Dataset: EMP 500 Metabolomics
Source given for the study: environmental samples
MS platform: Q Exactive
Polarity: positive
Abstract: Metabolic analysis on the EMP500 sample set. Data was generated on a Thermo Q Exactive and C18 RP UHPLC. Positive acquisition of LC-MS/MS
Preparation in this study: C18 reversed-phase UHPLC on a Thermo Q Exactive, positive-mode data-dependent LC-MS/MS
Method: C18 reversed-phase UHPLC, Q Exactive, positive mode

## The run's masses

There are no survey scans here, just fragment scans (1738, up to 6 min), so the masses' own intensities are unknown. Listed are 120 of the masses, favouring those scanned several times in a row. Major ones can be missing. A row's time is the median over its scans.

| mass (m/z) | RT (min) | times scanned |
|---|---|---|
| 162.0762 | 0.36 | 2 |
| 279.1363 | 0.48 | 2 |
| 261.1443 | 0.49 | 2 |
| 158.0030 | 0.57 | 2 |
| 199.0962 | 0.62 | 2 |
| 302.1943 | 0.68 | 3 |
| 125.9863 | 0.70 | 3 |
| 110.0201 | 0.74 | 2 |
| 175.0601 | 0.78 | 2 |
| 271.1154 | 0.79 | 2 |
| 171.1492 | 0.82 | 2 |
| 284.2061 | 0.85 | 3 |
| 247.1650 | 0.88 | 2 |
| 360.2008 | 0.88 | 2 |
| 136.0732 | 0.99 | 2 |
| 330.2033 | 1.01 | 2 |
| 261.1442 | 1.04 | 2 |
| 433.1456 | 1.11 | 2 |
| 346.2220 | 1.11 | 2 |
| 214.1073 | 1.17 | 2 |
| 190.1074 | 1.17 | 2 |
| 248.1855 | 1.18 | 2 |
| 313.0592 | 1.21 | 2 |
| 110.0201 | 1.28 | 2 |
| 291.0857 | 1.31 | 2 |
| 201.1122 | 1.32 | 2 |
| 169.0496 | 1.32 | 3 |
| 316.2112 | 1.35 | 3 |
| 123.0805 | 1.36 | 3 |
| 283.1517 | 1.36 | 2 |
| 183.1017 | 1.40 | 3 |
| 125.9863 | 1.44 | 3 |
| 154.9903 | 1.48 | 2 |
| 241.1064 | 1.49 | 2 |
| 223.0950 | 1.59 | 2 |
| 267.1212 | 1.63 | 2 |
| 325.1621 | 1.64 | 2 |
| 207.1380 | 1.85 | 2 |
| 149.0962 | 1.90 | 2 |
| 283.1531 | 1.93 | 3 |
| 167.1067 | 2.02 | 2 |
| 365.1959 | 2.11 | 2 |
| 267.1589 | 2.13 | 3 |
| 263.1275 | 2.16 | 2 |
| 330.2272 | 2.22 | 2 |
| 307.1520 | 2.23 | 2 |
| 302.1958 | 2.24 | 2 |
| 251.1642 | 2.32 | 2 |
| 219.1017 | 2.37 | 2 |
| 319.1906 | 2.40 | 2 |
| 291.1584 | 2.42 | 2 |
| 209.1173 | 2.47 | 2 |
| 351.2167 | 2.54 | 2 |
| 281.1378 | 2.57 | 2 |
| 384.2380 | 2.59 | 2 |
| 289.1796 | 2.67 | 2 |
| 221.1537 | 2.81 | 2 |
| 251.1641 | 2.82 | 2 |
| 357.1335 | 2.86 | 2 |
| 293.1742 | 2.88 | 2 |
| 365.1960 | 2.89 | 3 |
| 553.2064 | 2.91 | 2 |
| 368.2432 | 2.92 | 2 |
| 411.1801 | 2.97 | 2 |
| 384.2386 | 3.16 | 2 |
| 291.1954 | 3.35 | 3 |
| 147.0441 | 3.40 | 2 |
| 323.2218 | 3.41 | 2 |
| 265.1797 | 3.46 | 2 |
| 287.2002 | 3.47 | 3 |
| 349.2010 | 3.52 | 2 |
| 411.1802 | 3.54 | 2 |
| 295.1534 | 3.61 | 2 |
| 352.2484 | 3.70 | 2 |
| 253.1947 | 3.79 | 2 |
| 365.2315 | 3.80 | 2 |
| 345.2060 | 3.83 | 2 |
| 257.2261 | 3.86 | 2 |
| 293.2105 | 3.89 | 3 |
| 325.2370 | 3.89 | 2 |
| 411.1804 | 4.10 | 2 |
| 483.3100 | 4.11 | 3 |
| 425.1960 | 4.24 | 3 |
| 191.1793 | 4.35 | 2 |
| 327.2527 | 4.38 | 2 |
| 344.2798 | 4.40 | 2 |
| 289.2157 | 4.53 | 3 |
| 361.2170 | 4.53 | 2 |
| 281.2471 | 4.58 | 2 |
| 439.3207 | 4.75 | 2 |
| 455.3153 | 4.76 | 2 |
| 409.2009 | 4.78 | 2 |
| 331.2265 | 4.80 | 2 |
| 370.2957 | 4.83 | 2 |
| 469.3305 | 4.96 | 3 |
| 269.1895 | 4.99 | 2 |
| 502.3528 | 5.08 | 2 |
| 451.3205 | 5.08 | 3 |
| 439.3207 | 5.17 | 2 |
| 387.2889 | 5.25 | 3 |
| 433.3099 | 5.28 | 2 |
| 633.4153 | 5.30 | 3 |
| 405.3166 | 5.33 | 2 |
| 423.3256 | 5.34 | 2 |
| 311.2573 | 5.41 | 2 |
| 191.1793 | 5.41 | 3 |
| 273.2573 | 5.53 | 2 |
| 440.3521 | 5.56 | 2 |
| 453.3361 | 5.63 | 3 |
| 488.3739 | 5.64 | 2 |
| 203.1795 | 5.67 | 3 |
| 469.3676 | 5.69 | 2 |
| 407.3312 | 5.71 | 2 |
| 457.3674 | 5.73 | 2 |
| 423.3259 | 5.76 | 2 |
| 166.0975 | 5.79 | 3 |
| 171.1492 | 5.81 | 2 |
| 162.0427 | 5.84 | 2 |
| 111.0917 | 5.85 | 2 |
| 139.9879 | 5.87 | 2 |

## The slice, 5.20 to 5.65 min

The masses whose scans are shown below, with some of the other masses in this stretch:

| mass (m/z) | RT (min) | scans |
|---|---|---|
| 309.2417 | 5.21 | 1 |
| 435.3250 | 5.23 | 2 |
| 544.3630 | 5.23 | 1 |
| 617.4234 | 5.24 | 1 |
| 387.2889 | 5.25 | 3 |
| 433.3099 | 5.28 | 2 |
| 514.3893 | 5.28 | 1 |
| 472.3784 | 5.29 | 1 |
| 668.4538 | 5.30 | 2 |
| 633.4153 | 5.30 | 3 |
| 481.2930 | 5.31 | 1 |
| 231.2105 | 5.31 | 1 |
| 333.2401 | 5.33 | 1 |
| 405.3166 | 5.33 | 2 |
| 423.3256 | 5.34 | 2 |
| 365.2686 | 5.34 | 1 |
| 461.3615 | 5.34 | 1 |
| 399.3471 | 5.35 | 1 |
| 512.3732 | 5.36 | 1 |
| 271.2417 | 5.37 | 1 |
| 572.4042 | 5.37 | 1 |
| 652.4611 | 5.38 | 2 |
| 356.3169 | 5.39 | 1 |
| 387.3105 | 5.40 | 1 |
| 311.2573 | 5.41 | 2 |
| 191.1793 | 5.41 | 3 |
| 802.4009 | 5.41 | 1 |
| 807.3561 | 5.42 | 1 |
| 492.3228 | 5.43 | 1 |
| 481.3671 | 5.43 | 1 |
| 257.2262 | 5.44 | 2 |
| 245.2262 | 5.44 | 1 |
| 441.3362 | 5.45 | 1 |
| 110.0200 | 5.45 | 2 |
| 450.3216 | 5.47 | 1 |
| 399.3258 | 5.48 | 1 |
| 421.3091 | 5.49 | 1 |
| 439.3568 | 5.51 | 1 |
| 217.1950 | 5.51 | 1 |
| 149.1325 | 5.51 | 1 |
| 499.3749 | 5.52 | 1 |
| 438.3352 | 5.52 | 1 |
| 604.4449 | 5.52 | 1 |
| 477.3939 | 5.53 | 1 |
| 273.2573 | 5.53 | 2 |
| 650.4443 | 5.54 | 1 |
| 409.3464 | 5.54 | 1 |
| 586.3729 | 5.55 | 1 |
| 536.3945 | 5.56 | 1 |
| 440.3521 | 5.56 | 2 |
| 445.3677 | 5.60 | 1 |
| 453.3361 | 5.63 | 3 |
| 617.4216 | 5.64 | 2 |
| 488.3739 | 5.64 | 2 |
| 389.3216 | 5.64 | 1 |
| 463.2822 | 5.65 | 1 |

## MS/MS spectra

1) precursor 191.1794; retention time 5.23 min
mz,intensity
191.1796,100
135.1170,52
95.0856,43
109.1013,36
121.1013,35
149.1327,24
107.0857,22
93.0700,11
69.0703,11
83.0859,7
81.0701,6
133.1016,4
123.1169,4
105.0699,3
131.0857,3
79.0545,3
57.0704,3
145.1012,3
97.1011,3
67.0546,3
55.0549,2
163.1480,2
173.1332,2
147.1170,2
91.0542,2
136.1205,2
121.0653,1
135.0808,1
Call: The ion is C14H23+. Confidence 1.00.
Annotated peaks:
55.0549 C4H7+
57.0704 C4H9+
67.0546 C5H7+
69.0703 C5H9+
79.0545 C6H7+
81.0701 C6H9+
83.0859 C6H11+
93.0700 C7H9+
95.0856 C7H11+
97.1011 C7H13+
105.0699 C8H9+
107.0857 C8H11+
109.1013 C8H13+
149.1327 C11H17+
163.1480 C12H19+
191.1796 C14H23+ (precursor)

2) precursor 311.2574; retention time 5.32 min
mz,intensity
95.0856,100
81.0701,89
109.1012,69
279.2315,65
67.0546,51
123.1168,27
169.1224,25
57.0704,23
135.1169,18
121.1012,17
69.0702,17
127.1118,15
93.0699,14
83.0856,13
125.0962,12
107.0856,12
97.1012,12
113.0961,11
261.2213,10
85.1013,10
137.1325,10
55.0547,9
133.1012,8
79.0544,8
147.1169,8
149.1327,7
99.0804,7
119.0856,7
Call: The ion is C19H35O3+. Confidence 1.00. Class: Fatty Acyls.
Annotated peaks:
55.0547 C4H7+
57.0704 C4H9+
67.0546 C5H7+
69.0702 C5H9+
79.0544 C6H7+
81.0701 C6H9+
83.0856 C6H11+
85.1013 C6H13+
93.0699 C7H9+
95.0856 C7H11+
97.1012 C7H13+
99.0804 C6H11O+
107.0856 C8H11+
109.1012 C8H13+
113.0961 C7H13O+
119.0856 C9H11+
125.0962 C8H13O+
127.1118 C8H15O+
137.1325 C10H17+
149.1327 C11H17+
169.1224 C10H17O2+
261.2213 C18H29O+
279.2315 C18H31O2+

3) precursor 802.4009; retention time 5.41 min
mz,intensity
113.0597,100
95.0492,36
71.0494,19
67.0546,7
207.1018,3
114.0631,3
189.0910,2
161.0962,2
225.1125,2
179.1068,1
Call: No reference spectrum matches. Formula: undetermined. By mass alone: 95.0492 C6H7O+, 71.0494 C4H7O+, 67.0546 C5H7+.

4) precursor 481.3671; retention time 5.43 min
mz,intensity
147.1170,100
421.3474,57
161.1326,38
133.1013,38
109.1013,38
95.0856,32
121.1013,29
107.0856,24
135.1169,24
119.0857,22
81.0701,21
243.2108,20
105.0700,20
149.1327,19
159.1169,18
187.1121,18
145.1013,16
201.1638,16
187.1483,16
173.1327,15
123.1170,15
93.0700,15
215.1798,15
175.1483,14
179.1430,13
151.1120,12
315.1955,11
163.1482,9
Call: The ion is C32H49O3+. Confidence 1.00. Class: Prenol lipids.
Annotated peaks:
81.0701 C6H9+
93.0700 C7H9+
95.0856 C7H11+
105.0700 C8H9+
107.0856 C8H11+
109.1013 C8H13+
119.0857 C9H11+
149.1327 C11H17+
151.1120 C10H15O+
161.1326 C12H17+
163.1482 C12H19+
175.1483 C13H19+
179.1430 C12H19O+
187.1121 C13H15O+
187.1483 C14H19+
201.1638 C15H21+
215.1798 C16H23+
243.2108 C18H27+
315.1955 C20H27O3+
421.3474 C30H45O+

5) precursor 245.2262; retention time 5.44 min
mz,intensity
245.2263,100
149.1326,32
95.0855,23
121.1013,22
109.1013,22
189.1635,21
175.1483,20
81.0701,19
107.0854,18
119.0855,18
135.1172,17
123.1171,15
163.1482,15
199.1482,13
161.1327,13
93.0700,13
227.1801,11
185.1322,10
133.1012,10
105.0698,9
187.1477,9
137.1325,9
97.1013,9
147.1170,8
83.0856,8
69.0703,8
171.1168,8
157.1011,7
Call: The ion is C18H29+. Confidence 1.00.
Annotated peaks:
69.0703 C5H9+
81.0701 C6H9+
83.0856 C6H11+
93.0700 C7H9+
95.0855 C7H11+
97.1013 C7H13+
105.0698 C8H9+
107.0854 C8H11+
109.1013 C8H13+
119.0855 C9H11+
137.1325 C10H17+
149.1326 C11H17+
161.1327 C12H17+
163.1482 C12H19+
175.1483 C13H19+
187.1477 C14H19+
189.1635 C14H21+
245.2263 C18H29+ (precursor)

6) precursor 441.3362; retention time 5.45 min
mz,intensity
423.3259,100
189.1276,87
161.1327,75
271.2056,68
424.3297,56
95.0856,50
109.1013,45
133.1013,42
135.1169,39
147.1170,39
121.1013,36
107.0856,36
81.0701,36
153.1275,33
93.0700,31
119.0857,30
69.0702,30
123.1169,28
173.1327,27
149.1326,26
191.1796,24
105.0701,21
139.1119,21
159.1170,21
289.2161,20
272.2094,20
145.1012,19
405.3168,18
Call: The ion is C29H45O3+. Confidence 1.00.
Annotated peaks:
69.0702 C5H9+
81.0701 C6H9+
93.0700 C7H9+
95.0856 C7H11+
105.0701 C8H9+
107.0856 C8H11+
109.1013 C8H13+
119.0857 C9H11+
139.1119 C9H15O+
149.1326 C11H17+
153.1275 C10H17O+
161.1327 C12H17+
189.1276 C13H17O+
191.1796 C14H23+
271.2056 C19H27O+
289.2161 C19H29O2+
405.3168 C29H41O+
423.3259 C29H43O2+

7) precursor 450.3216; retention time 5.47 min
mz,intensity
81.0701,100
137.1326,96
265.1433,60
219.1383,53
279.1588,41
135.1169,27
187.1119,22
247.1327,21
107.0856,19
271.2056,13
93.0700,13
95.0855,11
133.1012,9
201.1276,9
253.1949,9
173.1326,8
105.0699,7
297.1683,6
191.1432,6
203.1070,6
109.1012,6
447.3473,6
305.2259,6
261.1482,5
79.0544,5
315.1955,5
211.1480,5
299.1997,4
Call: The ion is C26H44NO5+. Confidence 0.94.
Annotated peaks:
79.0544 C6H7+
81.0701 C6H9+
93.0700 C7H9+
95.0855 C7H11+
105.0699 C8H9+
107.0856 C8H11+
109.1012 C8H13+
137.1326 C10H17+
187.1119 C13H15O+
191.1432 C13H19O+
201.1276 C14H17O+
203.1070 C13H15O2+
211.1480 C16H19+
219.1383 C14H19O2+
247.1327 C15H19O3+
261.1482 C16H21O3+
265.1433 C15H21O4+
271.2056 C19H27O+
279.1588 C16H23O4+
297.1683 C16H25O5+
305.2259 C23H29+

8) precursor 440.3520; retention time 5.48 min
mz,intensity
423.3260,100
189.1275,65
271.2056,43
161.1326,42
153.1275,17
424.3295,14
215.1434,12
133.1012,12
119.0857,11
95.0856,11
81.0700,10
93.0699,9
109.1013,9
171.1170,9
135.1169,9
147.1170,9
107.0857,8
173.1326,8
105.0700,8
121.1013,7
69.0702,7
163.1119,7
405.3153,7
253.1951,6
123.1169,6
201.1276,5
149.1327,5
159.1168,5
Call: Ion formula probably C29H46NO2+. Confidence 0.89.
Annotated peaks:
69.0702 C5H9+
81.0700 C6H9+
93.0699 C7H9+
95.0856 C7H11+
105.0700 C8H9+
107.0857 C8H11+
109.1013 C8H13+
119.0857 C9H11+
149.1327 C11H17+
153.1275 C10H17O+
161.1326 C12H17+
163.1119 C11H15O+
171.1170 C13H15+
189.1275 C13H17O+
201.1276 C14H17O+
215.1434 C15H19O+
253.1951 C19H25+
271.2056 C19H27O+
405.3153 C29H41O+
423.3260 C29H43O2+

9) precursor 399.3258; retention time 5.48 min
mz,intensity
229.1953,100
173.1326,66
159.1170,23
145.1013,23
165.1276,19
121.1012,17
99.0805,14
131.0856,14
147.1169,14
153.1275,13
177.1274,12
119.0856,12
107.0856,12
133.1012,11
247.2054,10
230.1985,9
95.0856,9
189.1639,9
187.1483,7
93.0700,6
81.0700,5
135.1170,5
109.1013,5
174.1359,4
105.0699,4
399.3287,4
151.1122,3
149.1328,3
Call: The ion is C27H43O2+. Confidence 0.99.
Annotated peaks:
81.0700 C6H9+
93.0700 C7H9+
95.0856 C7H11+
99.0805 C6H11O+
105.0699 C8H9+
107.0856 C8H11+
109.1013 C8H13+
119.0856 C9H11+
153.1275 C10H17O+
165.1276 C11H17O+
177.1274 C12H17O+
187.1483 C14H19+
189.1639 C14H21+
229.1953 C17H25+
247.2054 C17H27O+
399.3287 C27H43O2+ (precursor)

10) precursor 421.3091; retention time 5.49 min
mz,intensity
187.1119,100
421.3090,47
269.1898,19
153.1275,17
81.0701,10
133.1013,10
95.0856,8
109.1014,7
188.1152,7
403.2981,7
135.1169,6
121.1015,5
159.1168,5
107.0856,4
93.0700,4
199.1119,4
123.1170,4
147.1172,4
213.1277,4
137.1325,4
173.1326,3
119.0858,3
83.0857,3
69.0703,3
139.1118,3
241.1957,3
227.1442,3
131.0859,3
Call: The ion is C29H41O2+. Confidence 0.99. Class: Prenol lipids.
Annotated peaks:
81.0701 C6H9+
93.0700 C7H9+
95.0856 C7H11+
107.0856 C8H11+
109.1014 C8H13+
153.1275 C10H17O+
187.1119 C13H15O+
199.1119 C14H15O+
269.1898 C19H25O+
403.2981 C29H39O+
421.3090 C29H41O2+ (precursor)

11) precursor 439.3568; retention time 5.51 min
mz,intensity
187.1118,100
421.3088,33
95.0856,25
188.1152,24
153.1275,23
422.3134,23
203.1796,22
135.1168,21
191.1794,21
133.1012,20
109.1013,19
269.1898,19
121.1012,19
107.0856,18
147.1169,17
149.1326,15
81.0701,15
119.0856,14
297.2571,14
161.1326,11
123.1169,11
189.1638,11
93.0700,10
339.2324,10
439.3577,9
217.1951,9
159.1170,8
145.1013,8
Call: The ion is C30H47O2+. Confidence 0.99.
Annotated peaks:
81.0701 C6H9+
93.0700 C7H9+
95.0856 C7H11+
107.0856 C8H11+
109.1013 C8H13+
119.0856 C9H11+
149.1326 C11H17+
153.1275 C10H17O+
161.1326 C12H17+
187.1118 C13H15O+
189.1638 C14H21+
191.1794 C14H23+
203.1796 C15H23+
217.1951 C16H25+
269.1898 C19H25O+
297.2571 C22H33+
339.2324 C23H31O2+
439.3577 C30H47O2+ (precursor)

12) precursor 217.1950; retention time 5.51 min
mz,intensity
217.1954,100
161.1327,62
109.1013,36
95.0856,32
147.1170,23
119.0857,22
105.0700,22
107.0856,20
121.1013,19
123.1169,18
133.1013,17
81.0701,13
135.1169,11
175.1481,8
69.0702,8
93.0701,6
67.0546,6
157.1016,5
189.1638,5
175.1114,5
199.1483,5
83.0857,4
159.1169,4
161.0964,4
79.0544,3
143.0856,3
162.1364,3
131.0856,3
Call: The ion is C16H25+. Confidence 1.00.
Annotated peaks:
67.0546 C5H7+
69.0702 C5H9+
79.0544 C6H7+
81.0701 C6H9+
83.0857 C6H11+
93.0701 C7H9+
95.0856 C7H11+
105.0700 C8H9+
107.0856 C8H11+
109.1013 C8H13+
119.0857 C9H11+
161.1327 C12H17+
175.1481 C13H19+
189.1638 C14H21+
217.1954 C16H25+ (precursor)

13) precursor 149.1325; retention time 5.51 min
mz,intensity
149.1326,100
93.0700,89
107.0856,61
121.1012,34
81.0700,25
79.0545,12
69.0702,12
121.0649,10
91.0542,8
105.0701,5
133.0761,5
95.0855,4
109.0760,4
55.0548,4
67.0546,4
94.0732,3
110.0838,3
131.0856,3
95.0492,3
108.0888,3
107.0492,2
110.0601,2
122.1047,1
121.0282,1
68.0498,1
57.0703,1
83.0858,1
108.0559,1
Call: The ion is C11H17+. Confidence 1.00.
Annotated peaks:
55.0548 C4H7+
67.0546 C5H7+
69.0702 C5H9+
79.0545 C6H7+
81.0700 C6H9+
91.0542 C7H7+
93.0700 C7H9+
95.0855 C7H11+
105.0701 C8H9+
107.0856 C8H11+
149.1326 C11H17+ (precursor)

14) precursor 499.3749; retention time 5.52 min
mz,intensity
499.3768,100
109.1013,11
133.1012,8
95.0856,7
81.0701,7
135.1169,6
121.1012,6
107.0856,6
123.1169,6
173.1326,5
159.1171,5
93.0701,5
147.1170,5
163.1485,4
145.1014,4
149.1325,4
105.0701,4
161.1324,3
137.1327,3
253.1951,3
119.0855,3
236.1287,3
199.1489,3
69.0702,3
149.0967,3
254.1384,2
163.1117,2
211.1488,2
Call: The ion is C32H51O4+. Confidence 1.00. Class: Prenol lipids.
Annotated peaks:
69.0702 C5H9+
81.0701 C6H9+
93.0701 C7H9+
95.0856 C7H11+
105.0701 C8H9+
107.0856 C8H11+
109.1013 C8H13+
119.0855 C9H11+
137.1327 C10H17+
149.0967 C10H13O+
149.1325 C11H17+
161.1324 C12H17+
163.1117 C11H15O+
163.1485 C12H19+
199.1489 C15H19+
211.1488 C16H19+
253.1951 C19H25+
499.3768 C32H51O4+ (precursor)

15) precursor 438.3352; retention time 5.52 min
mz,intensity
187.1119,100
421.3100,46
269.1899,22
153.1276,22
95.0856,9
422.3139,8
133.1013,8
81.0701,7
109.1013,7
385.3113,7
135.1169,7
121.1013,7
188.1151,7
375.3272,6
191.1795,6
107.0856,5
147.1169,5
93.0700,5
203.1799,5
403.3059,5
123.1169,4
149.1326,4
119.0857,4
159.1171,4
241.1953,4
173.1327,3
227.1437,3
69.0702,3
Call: Likely formula C29H40O2 ([M+NH4]+, ion C29H44NO2+). Confidence 0.82.
Annotated peaks:
81.0701 C6H9+
93.0700 C7H9+
95.0856 C7H11+
107.0856 C8H11+
109.1013 C8H13+
119.0857 C9H11+
149.1326 C11H17+
153.1276 C10H17O+
187.1119 C13H15O+
191.1795 C14H23+
203.1799 C15H23+
269.1899 C19H25O+
385.3113 C26H41O2+
421.3100 C29H41O2+

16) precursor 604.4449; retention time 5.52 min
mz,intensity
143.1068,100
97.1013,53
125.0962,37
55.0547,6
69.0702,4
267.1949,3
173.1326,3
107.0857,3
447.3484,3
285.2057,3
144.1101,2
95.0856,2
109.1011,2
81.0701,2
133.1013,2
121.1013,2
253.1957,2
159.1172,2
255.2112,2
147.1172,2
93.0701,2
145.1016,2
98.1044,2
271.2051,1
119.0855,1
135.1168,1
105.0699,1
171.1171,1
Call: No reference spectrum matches. Formula: undetermined. By mass alone: 143.1068 C8H15O2+, 125.0962 C8H13O+, 97.1013 C7H13+, 55.0547 C4H7+.

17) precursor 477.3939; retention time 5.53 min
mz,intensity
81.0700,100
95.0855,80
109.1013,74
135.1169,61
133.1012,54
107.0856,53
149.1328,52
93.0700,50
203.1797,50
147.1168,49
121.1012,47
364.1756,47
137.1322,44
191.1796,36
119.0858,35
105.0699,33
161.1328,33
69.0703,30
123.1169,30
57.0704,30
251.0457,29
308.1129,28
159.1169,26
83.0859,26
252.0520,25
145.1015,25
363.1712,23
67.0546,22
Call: Likely formula C30H52O4 ([M+H]+, ion C30H53O4+). Confidence 1.00.
Possible structures for C30H52O4 [M+H]+ (probability):
Panaxatriol, CC1(C)CCCC(C)(C2CCC3(C)C2C(O)CC2C4(C)CCC(O)C(C)(C)C4C(O)CC23C)O1 27%
Protopanaxatriol, CC(C)=CCCC(C)(O)C1CCC2(C)C1C(O)CC1C3(C)CCC(O)C(C)(C)C3C(O)CC12C 13%
MOGROL, CC(CCC(O)C(C)(C)O)C1CCC2(C)C3CC=C4C(CCC(O)C4(C)C)C3(C)C(O)CC12C 4%
C=C(C)C(O)CCC(C)(O)C1CCC2(C)C1C(O)CC1C3(C)CCC(O)C(C)(C)C3CCC12C 3%
none of these 53%
Annotated peaks:
57.0704 C4H9+
67.0546 C5H7+
69.0703 C5H9+
81.0700 C6H9+
83.0859 C6H11+
93.0700 C7H9+
95.0855 C7H11+
105.0699 C8H9+
107.0856 C8H11+
109.1013 C8H13+
119.0858 C9H11+
137.1322 C10H17+
149.1328 C11H17+
161.1328 C12H17+
191.1796 C14H23+
203.1797 C15H23+

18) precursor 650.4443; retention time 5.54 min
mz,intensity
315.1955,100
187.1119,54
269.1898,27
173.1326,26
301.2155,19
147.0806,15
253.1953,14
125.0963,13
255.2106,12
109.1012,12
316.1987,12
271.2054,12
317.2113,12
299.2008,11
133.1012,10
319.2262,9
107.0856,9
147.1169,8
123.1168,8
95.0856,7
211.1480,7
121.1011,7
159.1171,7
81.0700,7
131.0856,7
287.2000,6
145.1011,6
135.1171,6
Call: Likely formula C40H56O6 ([M+NH4]+, ion C40H60NO6+). Confidence 0.95.
Annotated peaks:
81.0700 C6H9+
95.0856 C7H11+
107.0856 C8H11+
109.1012 C8H13+
125.0963 C8H13O+
147.0806 C10H11O+
187.1119 C13H15O+
211.1480 C16H19+
253.1953 C19H25+
255.2106 C19H27+
269.1898 C19H25O+
271.2054 C19H27O+
287.2000 C19H27O2+
299.2008 C20H27O2+
301.2155 C20H29O2+
315.1955 C20H27O3+
317.2113 C20H29O3+
319.2262 C20H31O3+

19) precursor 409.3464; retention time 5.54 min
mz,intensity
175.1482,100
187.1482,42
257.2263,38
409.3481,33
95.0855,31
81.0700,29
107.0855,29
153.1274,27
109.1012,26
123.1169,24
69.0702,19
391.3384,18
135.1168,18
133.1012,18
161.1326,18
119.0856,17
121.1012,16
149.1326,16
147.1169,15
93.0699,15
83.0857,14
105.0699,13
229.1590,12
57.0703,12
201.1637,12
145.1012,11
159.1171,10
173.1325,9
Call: The ion is C29H45O+. Confidence 1.00.
Annotated peaks:
57.0703 C4H9+
69.0702 C5H9+
81.0700 C6H9+
83.0857 C6H11+
93.0699 C7H9+
95.0855 C7H11+
105.0699 C8H9+
107.0855 C8H11+
109.1012 C8H13+
119.0856 C9H11+
149.1326 C11H17+
153.1274 C10H17O+
161.1326 C12H17+
175.1482 C13H19+
187.1482 C14H19+
201.1637 C15H21+
229.1590 C16H21O+
257.2263 C19H29+
409.3481 C29H45O+ (precursor)

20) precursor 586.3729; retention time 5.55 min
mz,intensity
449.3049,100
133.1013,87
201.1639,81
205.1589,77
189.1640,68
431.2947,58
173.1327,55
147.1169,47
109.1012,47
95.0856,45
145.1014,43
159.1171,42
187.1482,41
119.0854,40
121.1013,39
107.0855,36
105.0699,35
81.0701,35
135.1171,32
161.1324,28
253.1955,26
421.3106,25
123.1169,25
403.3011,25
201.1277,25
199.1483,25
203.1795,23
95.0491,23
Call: Likely formula C34H48O7 ([M+NH4]+, ion C34H52NO7+). Confidence 0.98. Class: Prenol lipids.
Annotated peaks:
81.0701 C6H9+
95.0491 C6H7O+
95.0856 C7H11+
105.0699 C8H9+
107.0855 C8H11+
109.1012 C8H13+
119.0854 C9H11+
161.1324 C12H17+
187.1482 C14H19+
189.1640 C14H21+
199.1483 C15H19+
201.1277 C14H17O+
201.1639 C15H21+
203.1795 C15H23+
205.1589 C14H21O+
253.1955 C19H25+
403.3011 C29H39O+
421.3106 C29H41O2+
449.3049 C30H41O3+

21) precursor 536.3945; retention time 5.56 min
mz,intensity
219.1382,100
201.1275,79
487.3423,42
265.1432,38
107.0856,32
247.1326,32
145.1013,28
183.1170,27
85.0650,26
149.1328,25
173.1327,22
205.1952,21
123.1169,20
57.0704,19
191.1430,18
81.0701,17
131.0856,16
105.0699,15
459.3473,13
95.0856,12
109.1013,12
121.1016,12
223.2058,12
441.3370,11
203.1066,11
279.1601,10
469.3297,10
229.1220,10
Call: Ion formula probably C31H54NO6+. Confidence 0.83.
Annotated peaks:
57.0704 C4H9+
81.0701 C6H9+
85.0650 C5H9O+
95.0856 C7H11+
105.0699 C8H9+
107.0856 C8H11+
109.1013 C8H13+
149.1328 C11H17+
183.1170 C14H15+
191.1430 C13H19O+
201.1275 C14H17O+
203.1066 C13H15O2+
205.1952 C15H25+
219.1382 C14H19O2+
223.2058 C15H27O+
229.1220 C15H17O2+
247.1326 C15H19O3+
265.1432 C15H21O4+
279.1601 C16H23O4+
441.3370 C29H45O3+
459.3473 C29H47O4+
469.3297 C30H45O4+
487.3423 C30H47O5+

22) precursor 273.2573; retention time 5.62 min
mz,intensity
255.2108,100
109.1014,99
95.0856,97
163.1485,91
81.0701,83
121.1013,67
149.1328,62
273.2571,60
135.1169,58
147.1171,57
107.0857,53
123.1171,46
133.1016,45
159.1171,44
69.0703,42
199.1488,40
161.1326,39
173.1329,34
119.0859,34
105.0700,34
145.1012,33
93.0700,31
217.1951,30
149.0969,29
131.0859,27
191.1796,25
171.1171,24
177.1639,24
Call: The ion is C20H33+. Confidence 1.00.
Annotated peaks:
69.0703 C5H9+
81.0701 C6H9+
93.0700 C7H9+
95.0856 C7H11+
105.0700 C8H9+
107.0857 C8H11+
109.1014 C8H13+
119.0859 C9H11+
149.1328 C11H17+
161.1326 C12H17+
163.1485 C12H19+
177.1639 C13H21+
191.1796 C14H23+
217.1951 C16H25+
273.2571 C20H33+ (precursor)

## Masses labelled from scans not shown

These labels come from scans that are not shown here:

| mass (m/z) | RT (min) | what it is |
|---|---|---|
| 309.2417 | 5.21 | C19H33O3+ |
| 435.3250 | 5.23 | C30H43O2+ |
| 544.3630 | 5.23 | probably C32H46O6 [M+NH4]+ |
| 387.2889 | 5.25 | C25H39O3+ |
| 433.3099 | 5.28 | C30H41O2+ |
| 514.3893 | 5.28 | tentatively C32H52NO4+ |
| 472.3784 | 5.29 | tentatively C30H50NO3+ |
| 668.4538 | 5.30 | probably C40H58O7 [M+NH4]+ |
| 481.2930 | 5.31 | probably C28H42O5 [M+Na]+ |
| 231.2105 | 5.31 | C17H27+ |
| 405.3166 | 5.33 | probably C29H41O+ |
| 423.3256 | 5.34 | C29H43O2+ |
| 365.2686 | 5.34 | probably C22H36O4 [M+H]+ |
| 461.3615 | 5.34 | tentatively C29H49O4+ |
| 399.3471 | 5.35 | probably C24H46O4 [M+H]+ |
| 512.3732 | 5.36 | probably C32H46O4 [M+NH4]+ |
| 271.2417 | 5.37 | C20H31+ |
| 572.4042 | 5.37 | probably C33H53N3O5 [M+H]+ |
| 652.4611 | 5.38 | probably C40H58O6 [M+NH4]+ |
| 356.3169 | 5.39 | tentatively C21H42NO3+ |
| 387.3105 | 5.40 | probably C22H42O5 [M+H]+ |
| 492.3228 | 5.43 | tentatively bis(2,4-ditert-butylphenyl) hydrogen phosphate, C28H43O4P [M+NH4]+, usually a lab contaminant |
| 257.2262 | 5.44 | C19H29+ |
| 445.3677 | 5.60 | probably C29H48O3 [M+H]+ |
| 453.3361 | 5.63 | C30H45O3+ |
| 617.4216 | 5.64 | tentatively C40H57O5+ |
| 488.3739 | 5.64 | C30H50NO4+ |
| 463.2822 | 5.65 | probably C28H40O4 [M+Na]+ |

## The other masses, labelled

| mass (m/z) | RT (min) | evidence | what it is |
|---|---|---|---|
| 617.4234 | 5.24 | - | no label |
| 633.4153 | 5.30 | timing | probably [M+H-H2O]+ of the molecule that gives 668.4538 (C40H58O7) |
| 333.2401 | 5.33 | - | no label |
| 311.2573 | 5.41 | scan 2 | C19H35O3+ |
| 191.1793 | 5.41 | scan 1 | C14H23+ |
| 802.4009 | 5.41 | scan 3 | no label |
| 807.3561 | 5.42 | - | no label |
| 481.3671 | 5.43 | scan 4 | C32H49O3+ |
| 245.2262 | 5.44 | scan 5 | C18H29+ |
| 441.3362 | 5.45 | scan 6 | C29H45O3+ |
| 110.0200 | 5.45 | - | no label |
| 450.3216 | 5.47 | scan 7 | C26H44NO5+ |
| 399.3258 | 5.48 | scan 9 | C27H43O2+ |
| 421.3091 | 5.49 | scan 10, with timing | probably [M+H]+ of the molecule that gives 438.3352 (C29H40O2) |
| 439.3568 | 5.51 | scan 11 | C30H47O2+ |
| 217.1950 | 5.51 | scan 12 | C16H25+ |
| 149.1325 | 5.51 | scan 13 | C11H17+ |
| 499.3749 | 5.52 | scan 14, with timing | C32H51O4+, though it may just be [M+Na]+ of the molecule that gives 477.3939 (C30H52O4) |
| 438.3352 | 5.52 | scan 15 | probably C29H40O2 [M+NH4]+ |
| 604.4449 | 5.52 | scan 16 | no label |
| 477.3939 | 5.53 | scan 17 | probably C30H52O4 [M+H]+ |
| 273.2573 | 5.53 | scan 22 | C20H33+ |
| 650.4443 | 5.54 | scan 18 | probably C40H56O6 [M+NH4]+ |
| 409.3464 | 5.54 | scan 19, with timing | probably [M+H-2H2O]+ of the molecule that gives 445.3677 (C29H48O3) |
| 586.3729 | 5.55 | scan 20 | probably C34H48O7 [M+NH4]+ |
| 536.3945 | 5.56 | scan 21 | tentatively C31H54NO6+ |
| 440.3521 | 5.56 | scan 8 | tentatively C29H46NO2+ |
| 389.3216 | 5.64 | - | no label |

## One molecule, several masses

- At 5.30 min, 2 masses probably come from one molecule, C40H58O7: 668.4538 [M+NH4]+ and 633.4153 [M+H-H2O]+.
- At 5.52 min, 2 masses probably come from one molecule, C29H40O2: 438.3352 [M+NH4]+ and 421.3091 [M+H]+.
- At 5.60 min, 2 masses probably come from one molecule, C29H48O3: 445.3677 [M+H]+ and 409.3464 [M+H-2H2O]+.